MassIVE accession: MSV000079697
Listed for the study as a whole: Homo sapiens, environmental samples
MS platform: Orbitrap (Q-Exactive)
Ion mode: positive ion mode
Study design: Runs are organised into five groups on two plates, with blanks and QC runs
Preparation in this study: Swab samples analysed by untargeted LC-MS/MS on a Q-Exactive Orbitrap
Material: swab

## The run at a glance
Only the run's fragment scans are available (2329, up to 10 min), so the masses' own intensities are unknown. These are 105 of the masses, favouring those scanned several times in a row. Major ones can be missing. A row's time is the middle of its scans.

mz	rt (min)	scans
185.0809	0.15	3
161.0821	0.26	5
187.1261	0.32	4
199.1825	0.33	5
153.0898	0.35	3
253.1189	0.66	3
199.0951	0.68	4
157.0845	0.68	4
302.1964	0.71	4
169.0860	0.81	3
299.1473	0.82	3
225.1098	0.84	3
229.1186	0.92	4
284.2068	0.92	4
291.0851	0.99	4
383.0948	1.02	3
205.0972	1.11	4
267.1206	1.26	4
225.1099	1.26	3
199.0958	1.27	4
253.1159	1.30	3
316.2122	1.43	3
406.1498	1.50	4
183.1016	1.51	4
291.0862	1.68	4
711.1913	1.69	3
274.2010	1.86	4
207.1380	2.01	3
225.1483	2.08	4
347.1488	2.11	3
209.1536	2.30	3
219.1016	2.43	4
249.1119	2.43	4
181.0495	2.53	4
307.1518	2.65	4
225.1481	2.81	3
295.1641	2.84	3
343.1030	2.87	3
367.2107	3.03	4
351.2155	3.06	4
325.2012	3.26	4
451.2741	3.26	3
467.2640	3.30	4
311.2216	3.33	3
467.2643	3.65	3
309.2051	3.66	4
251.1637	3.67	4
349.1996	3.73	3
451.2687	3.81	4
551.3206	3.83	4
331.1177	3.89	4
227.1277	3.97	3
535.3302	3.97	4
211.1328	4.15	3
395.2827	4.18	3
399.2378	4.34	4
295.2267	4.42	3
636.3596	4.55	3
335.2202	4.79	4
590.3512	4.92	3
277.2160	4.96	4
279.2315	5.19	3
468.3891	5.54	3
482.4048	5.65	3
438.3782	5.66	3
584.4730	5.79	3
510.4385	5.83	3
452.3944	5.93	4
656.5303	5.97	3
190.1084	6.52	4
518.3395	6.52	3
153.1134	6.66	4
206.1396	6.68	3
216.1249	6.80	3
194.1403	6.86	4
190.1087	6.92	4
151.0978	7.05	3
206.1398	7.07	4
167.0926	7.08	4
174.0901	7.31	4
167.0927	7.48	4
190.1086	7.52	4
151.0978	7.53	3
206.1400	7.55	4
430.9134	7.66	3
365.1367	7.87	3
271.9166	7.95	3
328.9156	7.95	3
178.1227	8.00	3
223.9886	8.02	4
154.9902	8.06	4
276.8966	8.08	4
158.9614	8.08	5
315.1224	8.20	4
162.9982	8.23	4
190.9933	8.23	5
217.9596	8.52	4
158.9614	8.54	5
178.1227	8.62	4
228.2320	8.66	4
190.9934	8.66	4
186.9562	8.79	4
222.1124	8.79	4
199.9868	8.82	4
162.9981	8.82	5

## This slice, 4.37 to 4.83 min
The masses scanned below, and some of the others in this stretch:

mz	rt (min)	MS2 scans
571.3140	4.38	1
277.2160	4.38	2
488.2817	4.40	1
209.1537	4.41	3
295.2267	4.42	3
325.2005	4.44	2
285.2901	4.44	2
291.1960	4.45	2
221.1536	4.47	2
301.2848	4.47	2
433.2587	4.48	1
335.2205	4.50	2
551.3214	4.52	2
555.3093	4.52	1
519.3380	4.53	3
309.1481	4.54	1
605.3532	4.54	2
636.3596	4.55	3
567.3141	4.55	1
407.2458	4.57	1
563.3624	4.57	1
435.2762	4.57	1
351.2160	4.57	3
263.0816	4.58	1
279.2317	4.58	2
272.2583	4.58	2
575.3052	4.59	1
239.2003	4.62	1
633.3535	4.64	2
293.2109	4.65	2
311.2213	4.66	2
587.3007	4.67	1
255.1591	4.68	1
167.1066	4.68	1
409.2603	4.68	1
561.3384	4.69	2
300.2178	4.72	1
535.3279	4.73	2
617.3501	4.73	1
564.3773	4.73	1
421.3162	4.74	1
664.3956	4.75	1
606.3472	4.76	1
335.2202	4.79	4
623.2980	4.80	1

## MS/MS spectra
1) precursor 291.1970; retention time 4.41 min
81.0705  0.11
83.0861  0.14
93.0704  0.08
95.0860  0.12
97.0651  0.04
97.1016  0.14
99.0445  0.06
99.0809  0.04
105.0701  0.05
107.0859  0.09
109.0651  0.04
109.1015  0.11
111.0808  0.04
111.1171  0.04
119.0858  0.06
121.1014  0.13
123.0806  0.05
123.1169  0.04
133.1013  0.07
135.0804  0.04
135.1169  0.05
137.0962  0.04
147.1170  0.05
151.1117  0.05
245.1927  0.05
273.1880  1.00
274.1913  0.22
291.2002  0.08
Best ion formula, uncertain: C18H27O3+. This scan alone may not settle the call.

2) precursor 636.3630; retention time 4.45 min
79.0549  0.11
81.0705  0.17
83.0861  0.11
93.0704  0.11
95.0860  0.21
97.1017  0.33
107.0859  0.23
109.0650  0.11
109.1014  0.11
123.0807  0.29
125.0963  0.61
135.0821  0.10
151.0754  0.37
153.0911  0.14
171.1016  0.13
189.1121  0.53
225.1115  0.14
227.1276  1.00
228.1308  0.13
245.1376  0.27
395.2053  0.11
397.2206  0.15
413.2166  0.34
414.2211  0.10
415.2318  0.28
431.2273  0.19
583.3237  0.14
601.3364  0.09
Fragments: 227.1276 C12H19O4+, 189.1121 C9H17O4+. Best ion formula, uncertain: C30H54NO13+.

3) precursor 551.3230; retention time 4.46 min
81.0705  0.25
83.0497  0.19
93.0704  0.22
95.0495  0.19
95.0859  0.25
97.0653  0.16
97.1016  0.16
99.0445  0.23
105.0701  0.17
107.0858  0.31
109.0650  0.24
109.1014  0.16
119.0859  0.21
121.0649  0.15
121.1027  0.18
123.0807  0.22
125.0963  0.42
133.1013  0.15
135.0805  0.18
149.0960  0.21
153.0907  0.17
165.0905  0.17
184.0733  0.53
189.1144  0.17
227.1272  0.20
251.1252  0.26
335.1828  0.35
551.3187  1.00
By mass alone: 109.0650 C7H9O+, 107.0858 C8H11+, 99.0445 C5H7O2+, 95.0859 C7H11+, 81.0705 C6H9+.

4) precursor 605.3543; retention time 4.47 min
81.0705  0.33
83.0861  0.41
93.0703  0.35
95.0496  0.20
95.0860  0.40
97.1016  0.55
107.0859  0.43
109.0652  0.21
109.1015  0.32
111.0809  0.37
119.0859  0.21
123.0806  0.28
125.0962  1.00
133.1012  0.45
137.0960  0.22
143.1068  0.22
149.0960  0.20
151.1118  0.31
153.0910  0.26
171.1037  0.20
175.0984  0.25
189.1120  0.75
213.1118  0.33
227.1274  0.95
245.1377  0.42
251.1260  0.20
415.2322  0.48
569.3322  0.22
C30H53O12+; most likely C30H52O12 as [M+H]+. No structure assigned. Estimated probability 0.80.

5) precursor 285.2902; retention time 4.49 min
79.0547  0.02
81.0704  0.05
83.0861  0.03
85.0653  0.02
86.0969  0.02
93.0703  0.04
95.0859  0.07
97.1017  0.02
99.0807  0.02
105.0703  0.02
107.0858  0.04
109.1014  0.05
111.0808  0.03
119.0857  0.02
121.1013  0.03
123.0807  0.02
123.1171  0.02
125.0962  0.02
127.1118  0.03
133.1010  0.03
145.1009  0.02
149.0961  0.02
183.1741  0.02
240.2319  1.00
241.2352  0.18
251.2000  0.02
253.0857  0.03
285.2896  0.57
Assigned ions: 240.2319 C15H30NO+, 109.1014 C8H13+, 95.0859 C7H11+, 93.0703 C7H9+, 81.0704 C6H9+. [M+H]+ of C17H36N2O; a weak lead is N-[3-(Dimethylamino)propyl]dodecanamide, CCCCCCCCCCCC(=O)NCCCN(C)C or something close to it. Estimated probability 0.60.

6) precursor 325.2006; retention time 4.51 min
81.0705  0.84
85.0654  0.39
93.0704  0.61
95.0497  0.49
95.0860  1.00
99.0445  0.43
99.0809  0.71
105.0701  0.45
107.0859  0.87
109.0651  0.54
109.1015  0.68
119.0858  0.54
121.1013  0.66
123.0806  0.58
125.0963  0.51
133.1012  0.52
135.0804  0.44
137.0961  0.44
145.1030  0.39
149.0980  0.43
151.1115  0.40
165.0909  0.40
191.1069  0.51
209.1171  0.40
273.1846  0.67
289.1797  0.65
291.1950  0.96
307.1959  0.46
Peaks explained: 107.0859 C8H11+, 99.0809 C6H11O+, 95.0860 C7H11+, 81.0705 C6H9+. Tentatively the lipid FA 18:4;O3 (C18H28O5, [M+H]+). Estimated probability 0.51.

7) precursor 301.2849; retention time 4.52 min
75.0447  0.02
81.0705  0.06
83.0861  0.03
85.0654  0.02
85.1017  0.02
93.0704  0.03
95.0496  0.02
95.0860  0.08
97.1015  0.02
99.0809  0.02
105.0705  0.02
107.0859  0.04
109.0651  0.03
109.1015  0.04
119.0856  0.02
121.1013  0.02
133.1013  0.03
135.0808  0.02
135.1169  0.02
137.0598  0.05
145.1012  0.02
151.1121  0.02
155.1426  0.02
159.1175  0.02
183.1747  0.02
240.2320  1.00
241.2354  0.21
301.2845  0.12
Fragment formulas: 240.2320 C15H30NO+, 95.0860 C7H11+, 81.0705 C6H9+. [M+H]+ of C17H36N2O2; probably lauramidopropyl dimethylamine oxide, CCCCCCCCCCCC(=O)NCCC[N+](C)(C)[O-] or a near isomer. Estimated probability 0.72. Likely class: Fatty Acyls.

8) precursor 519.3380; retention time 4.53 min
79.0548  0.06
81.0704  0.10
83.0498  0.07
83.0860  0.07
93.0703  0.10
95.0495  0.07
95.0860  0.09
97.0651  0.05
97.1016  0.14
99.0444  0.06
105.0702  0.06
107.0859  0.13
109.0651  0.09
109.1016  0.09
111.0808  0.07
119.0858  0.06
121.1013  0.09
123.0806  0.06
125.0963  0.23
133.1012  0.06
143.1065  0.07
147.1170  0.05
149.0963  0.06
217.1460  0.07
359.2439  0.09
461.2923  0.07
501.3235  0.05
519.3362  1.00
Candidate ion formulas, none certain: C24H47N4O8+ 0.13. By mass alone: 107.0859 C8H11+, 97.1016 C7H13+, 95.0860 C7H11+, 93.0703 C7H9+, 81.0704 C6H9+.

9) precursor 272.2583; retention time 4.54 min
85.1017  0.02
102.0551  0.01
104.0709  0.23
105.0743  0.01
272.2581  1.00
[M+H]+ of C16H33NO2; probably 2-(Dodecyldimethylammonio)acetate, CCCCCCCCCCCC[N+](C)(C)CC(=O)[O-] or a near isomer. Estimated probability 0.79. Likely class: Carboxylic acids and derivatives.

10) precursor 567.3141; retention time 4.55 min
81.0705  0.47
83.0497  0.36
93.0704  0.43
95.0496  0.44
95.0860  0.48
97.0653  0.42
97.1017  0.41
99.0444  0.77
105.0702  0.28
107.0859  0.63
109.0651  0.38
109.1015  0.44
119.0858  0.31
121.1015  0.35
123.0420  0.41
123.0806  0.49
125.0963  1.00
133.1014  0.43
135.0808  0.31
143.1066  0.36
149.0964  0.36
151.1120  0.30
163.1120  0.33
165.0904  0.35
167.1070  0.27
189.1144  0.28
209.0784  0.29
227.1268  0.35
Candidate ion formulas, none certain: C30H47O10+ 0.17; C28H48NaO10+ 0.10. By mass alone: 109.1015 C8H13+, 107.0859 C8H11+, 99.0444 C5H7O2+, 95.0860 C7H11+, 81.0705 C6H9+.

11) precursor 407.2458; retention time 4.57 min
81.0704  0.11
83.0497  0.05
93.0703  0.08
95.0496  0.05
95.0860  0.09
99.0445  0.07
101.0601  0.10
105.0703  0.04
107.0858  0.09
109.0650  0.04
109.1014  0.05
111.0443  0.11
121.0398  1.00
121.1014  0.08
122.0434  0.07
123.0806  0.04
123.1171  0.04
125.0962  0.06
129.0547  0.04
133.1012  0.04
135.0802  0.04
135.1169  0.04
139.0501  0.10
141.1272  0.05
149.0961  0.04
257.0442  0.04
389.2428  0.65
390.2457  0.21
By mass alone: 139.0501 C6H7N2O2+, 111.0443 C6H7O2+, 107.0858 C8H11+, 101.0601 C5H9O2+, 81.0704 C6H9+.

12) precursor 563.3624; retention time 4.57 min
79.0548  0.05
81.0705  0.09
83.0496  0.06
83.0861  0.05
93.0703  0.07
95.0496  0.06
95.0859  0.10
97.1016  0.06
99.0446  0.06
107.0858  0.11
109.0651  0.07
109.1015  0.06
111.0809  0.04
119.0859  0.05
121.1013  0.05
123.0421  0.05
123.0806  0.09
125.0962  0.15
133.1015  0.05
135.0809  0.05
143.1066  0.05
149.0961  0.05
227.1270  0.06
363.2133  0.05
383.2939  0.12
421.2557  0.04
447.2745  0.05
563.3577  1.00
By mass alone: 109.0651 C7H9O+, 107.0858 C8H11+, 95.0859 C7H11+, 93.0703 C7H9+, 81.0705 C6H9+.

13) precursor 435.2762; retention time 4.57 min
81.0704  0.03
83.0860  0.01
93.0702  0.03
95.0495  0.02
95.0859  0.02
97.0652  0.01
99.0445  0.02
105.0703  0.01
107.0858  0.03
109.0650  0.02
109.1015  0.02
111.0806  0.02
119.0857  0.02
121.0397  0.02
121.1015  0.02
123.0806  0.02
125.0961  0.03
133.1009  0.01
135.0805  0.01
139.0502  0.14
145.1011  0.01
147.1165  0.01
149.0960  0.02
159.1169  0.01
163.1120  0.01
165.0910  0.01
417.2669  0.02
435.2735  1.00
Best ion formula, uncertain: C25H39O6+. This scan alone may not settle the call. Estimated probability 0.80.

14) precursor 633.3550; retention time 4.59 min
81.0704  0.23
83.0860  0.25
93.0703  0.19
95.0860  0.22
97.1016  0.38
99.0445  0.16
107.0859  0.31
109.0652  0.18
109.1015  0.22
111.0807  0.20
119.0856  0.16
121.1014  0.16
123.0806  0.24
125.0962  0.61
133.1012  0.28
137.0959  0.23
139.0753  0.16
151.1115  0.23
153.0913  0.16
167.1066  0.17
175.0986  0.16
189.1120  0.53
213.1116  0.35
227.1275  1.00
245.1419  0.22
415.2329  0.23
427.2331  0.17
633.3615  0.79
Candidate ion formulas, none certain: C35H54O8P+ 0.36. By mass alone: 133.1012 C10H13+, 107.0859 C8H11+, 97.1016 C7H13+, 83.0860 C6H11+, 81.0704 C6H9+.

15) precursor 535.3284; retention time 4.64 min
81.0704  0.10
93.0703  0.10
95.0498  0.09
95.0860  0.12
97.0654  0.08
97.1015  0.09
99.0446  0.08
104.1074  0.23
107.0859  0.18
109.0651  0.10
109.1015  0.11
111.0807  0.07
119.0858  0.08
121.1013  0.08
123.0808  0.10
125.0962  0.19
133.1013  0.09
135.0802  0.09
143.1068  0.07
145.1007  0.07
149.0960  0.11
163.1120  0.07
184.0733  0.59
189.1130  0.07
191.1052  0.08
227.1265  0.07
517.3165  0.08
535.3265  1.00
Candidate ion formulas, none certain: C31H43N4O4+ 0.18. By mass alone: 109.1015 C8H13+, 109.0651 C7H9O+, 107.0859 C8H11+, 104.1074 C5H14NO+, 95.0860 C7H11+. Possible markers: 104.1074 (choline).

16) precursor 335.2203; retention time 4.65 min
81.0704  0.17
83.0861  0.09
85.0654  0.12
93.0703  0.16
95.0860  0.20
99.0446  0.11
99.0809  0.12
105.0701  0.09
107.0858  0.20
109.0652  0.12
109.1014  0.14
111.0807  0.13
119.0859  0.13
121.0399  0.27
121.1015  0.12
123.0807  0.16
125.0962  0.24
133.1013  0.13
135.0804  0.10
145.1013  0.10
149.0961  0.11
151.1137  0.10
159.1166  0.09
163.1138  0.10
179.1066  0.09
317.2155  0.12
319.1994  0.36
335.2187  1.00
By mass alone: 109.1014 C8H13+, 107.0858 C8H11+, 95.0860 C7H11+, 93.0703 C7H9+, 81.0704 C6H9+.

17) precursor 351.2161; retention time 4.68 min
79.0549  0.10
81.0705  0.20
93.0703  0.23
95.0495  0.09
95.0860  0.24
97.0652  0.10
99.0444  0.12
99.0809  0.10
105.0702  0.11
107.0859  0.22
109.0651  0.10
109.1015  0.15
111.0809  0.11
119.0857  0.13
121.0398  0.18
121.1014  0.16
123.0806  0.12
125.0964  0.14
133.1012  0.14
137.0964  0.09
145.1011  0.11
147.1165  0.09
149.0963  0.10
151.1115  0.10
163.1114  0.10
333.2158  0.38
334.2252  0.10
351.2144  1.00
By mass alone: 109.1015 C8H13+, 107.0859 C8H11+, 95.0860 C7H11+, 93.0703 C7H9+, 81.0705 C6H9+.

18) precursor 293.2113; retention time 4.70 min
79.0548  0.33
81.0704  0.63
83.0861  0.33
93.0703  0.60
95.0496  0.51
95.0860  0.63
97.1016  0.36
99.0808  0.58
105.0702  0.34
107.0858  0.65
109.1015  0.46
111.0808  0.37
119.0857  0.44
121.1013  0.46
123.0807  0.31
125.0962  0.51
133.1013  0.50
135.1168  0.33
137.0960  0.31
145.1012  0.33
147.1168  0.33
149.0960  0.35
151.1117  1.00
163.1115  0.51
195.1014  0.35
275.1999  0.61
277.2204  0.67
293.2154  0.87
Neutral losses: H2O to 275.1999. By mass alone: 107.0858 C8H11+, 99.0808 C6H11O+, 95.0860 C7H11+, 93.0703 C7H9+, 81.0704 C6H9+.

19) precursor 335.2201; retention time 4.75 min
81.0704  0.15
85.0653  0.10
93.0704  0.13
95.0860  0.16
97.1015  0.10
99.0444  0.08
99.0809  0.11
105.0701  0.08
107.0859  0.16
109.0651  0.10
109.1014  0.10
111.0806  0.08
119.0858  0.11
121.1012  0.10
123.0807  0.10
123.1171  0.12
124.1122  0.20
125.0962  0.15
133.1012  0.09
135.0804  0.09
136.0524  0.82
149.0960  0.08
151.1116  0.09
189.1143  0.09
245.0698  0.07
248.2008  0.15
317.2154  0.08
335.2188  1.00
By mass alone: 124.1122 C8H14N+, 107.0859 C8H11+, 95.0860 C7H11+, 93.0704 C7H9+, 81.0704 C6H9+.

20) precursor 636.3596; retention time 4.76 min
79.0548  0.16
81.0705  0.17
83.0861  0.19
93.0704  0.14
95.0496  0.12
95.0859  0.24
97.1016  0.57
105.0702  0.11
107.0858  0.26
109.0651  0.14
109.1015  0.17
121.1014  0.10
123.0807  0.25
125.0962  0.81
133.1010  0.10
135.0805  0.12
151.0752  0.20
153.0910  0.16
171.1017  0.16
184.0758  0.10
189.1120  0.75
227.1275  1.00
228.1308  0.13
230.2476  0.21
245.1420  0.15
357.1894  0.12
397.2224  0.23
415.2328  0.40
Assigned ions: 227.1275 C12H19O4+, 189.1120 C9H17O4+. Best ion formula, uncertain: C30H54NO13+. Estimated probability 0.86.

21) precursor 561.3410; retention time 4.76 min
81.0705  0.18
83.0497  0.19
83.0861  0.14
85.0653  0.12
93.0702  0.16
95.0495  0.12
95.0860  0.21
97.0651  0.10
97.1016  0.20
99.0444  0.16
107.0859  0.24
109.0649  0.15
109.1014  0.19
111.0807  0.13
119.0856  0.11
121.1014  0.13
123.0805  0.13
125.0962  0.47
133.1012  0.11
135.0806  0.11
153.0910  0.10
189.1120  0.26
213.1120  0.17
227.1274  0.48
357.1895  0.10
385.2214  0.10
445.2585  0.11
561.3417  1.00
C30H50NaO8+; most likely C30H50O8 as [M+Na]+. No structure assigned. This scan alone may not settle the call. Estimated probability 0.73.

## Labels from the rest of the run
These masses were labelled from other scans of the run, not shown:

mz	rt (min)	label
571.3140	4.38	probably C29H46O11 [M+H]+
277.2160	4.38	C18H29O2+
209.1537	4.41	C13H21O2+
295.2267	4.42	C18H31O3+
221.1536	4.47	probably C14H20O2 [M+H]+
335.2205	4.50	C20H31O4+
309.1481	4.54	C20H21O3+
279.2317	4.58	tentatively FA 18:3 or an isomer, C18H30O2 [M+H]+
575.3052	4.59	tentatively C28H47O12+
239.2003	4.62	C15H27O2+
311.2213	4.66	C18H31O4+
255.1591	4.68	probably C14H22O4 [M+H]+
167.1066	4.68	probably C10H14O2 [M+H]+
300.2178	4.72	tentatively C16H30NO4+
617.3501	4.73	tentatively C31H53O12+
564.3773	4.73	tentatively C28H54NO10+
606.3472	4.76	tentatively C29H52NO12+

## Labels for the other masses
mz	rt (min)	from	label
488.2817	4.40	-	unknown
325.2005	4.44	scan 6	tentatively FA 18:4;O3, C18H28O5 [M+H]+
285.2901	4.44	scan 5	tentatively N-[3-(Dimethylamino)propyl]dodecanamide or an isomer, C17H36N2O [M+H]+, usually a lab contaminant
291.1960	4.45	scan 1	tentatively C18H27O3+
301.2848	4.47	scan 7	likely lauramidopropyl dimethylamine oxide or an isomer, C17H36N2O2 [M+H]+, usually a lab contaminant
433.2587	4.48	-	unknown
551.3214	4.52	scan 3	unknown
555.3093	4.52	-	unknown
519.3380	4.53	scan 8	unknown
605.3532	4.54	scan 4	probably C30H52O12 [M+H]+
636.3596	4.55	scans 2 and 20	tentatively C30H54NO13+
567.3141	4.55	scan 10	unknown
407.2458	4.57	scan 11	unknown
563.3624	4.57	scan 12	unknown
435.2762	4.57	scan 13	tentatively C25H39O6+
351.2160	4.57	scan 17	unknown
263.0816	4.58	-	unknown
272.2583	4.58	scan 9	likely 2-(Dodecyldimethylammonio)acetate or an isomer, C16H33NO2 [M+H]+, usually a lab contaminant
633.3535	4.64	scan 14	unknown
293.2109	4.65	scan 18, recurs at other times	unknown (perhaps background, or a peak's tail)
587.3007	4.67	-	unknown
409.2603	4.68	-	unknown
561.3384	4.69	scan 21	probably C30H50O8 [M+Na]+
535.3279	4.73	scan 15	unknown
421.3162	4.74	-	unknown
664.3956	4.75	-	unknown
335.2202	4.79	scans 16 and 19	unknown
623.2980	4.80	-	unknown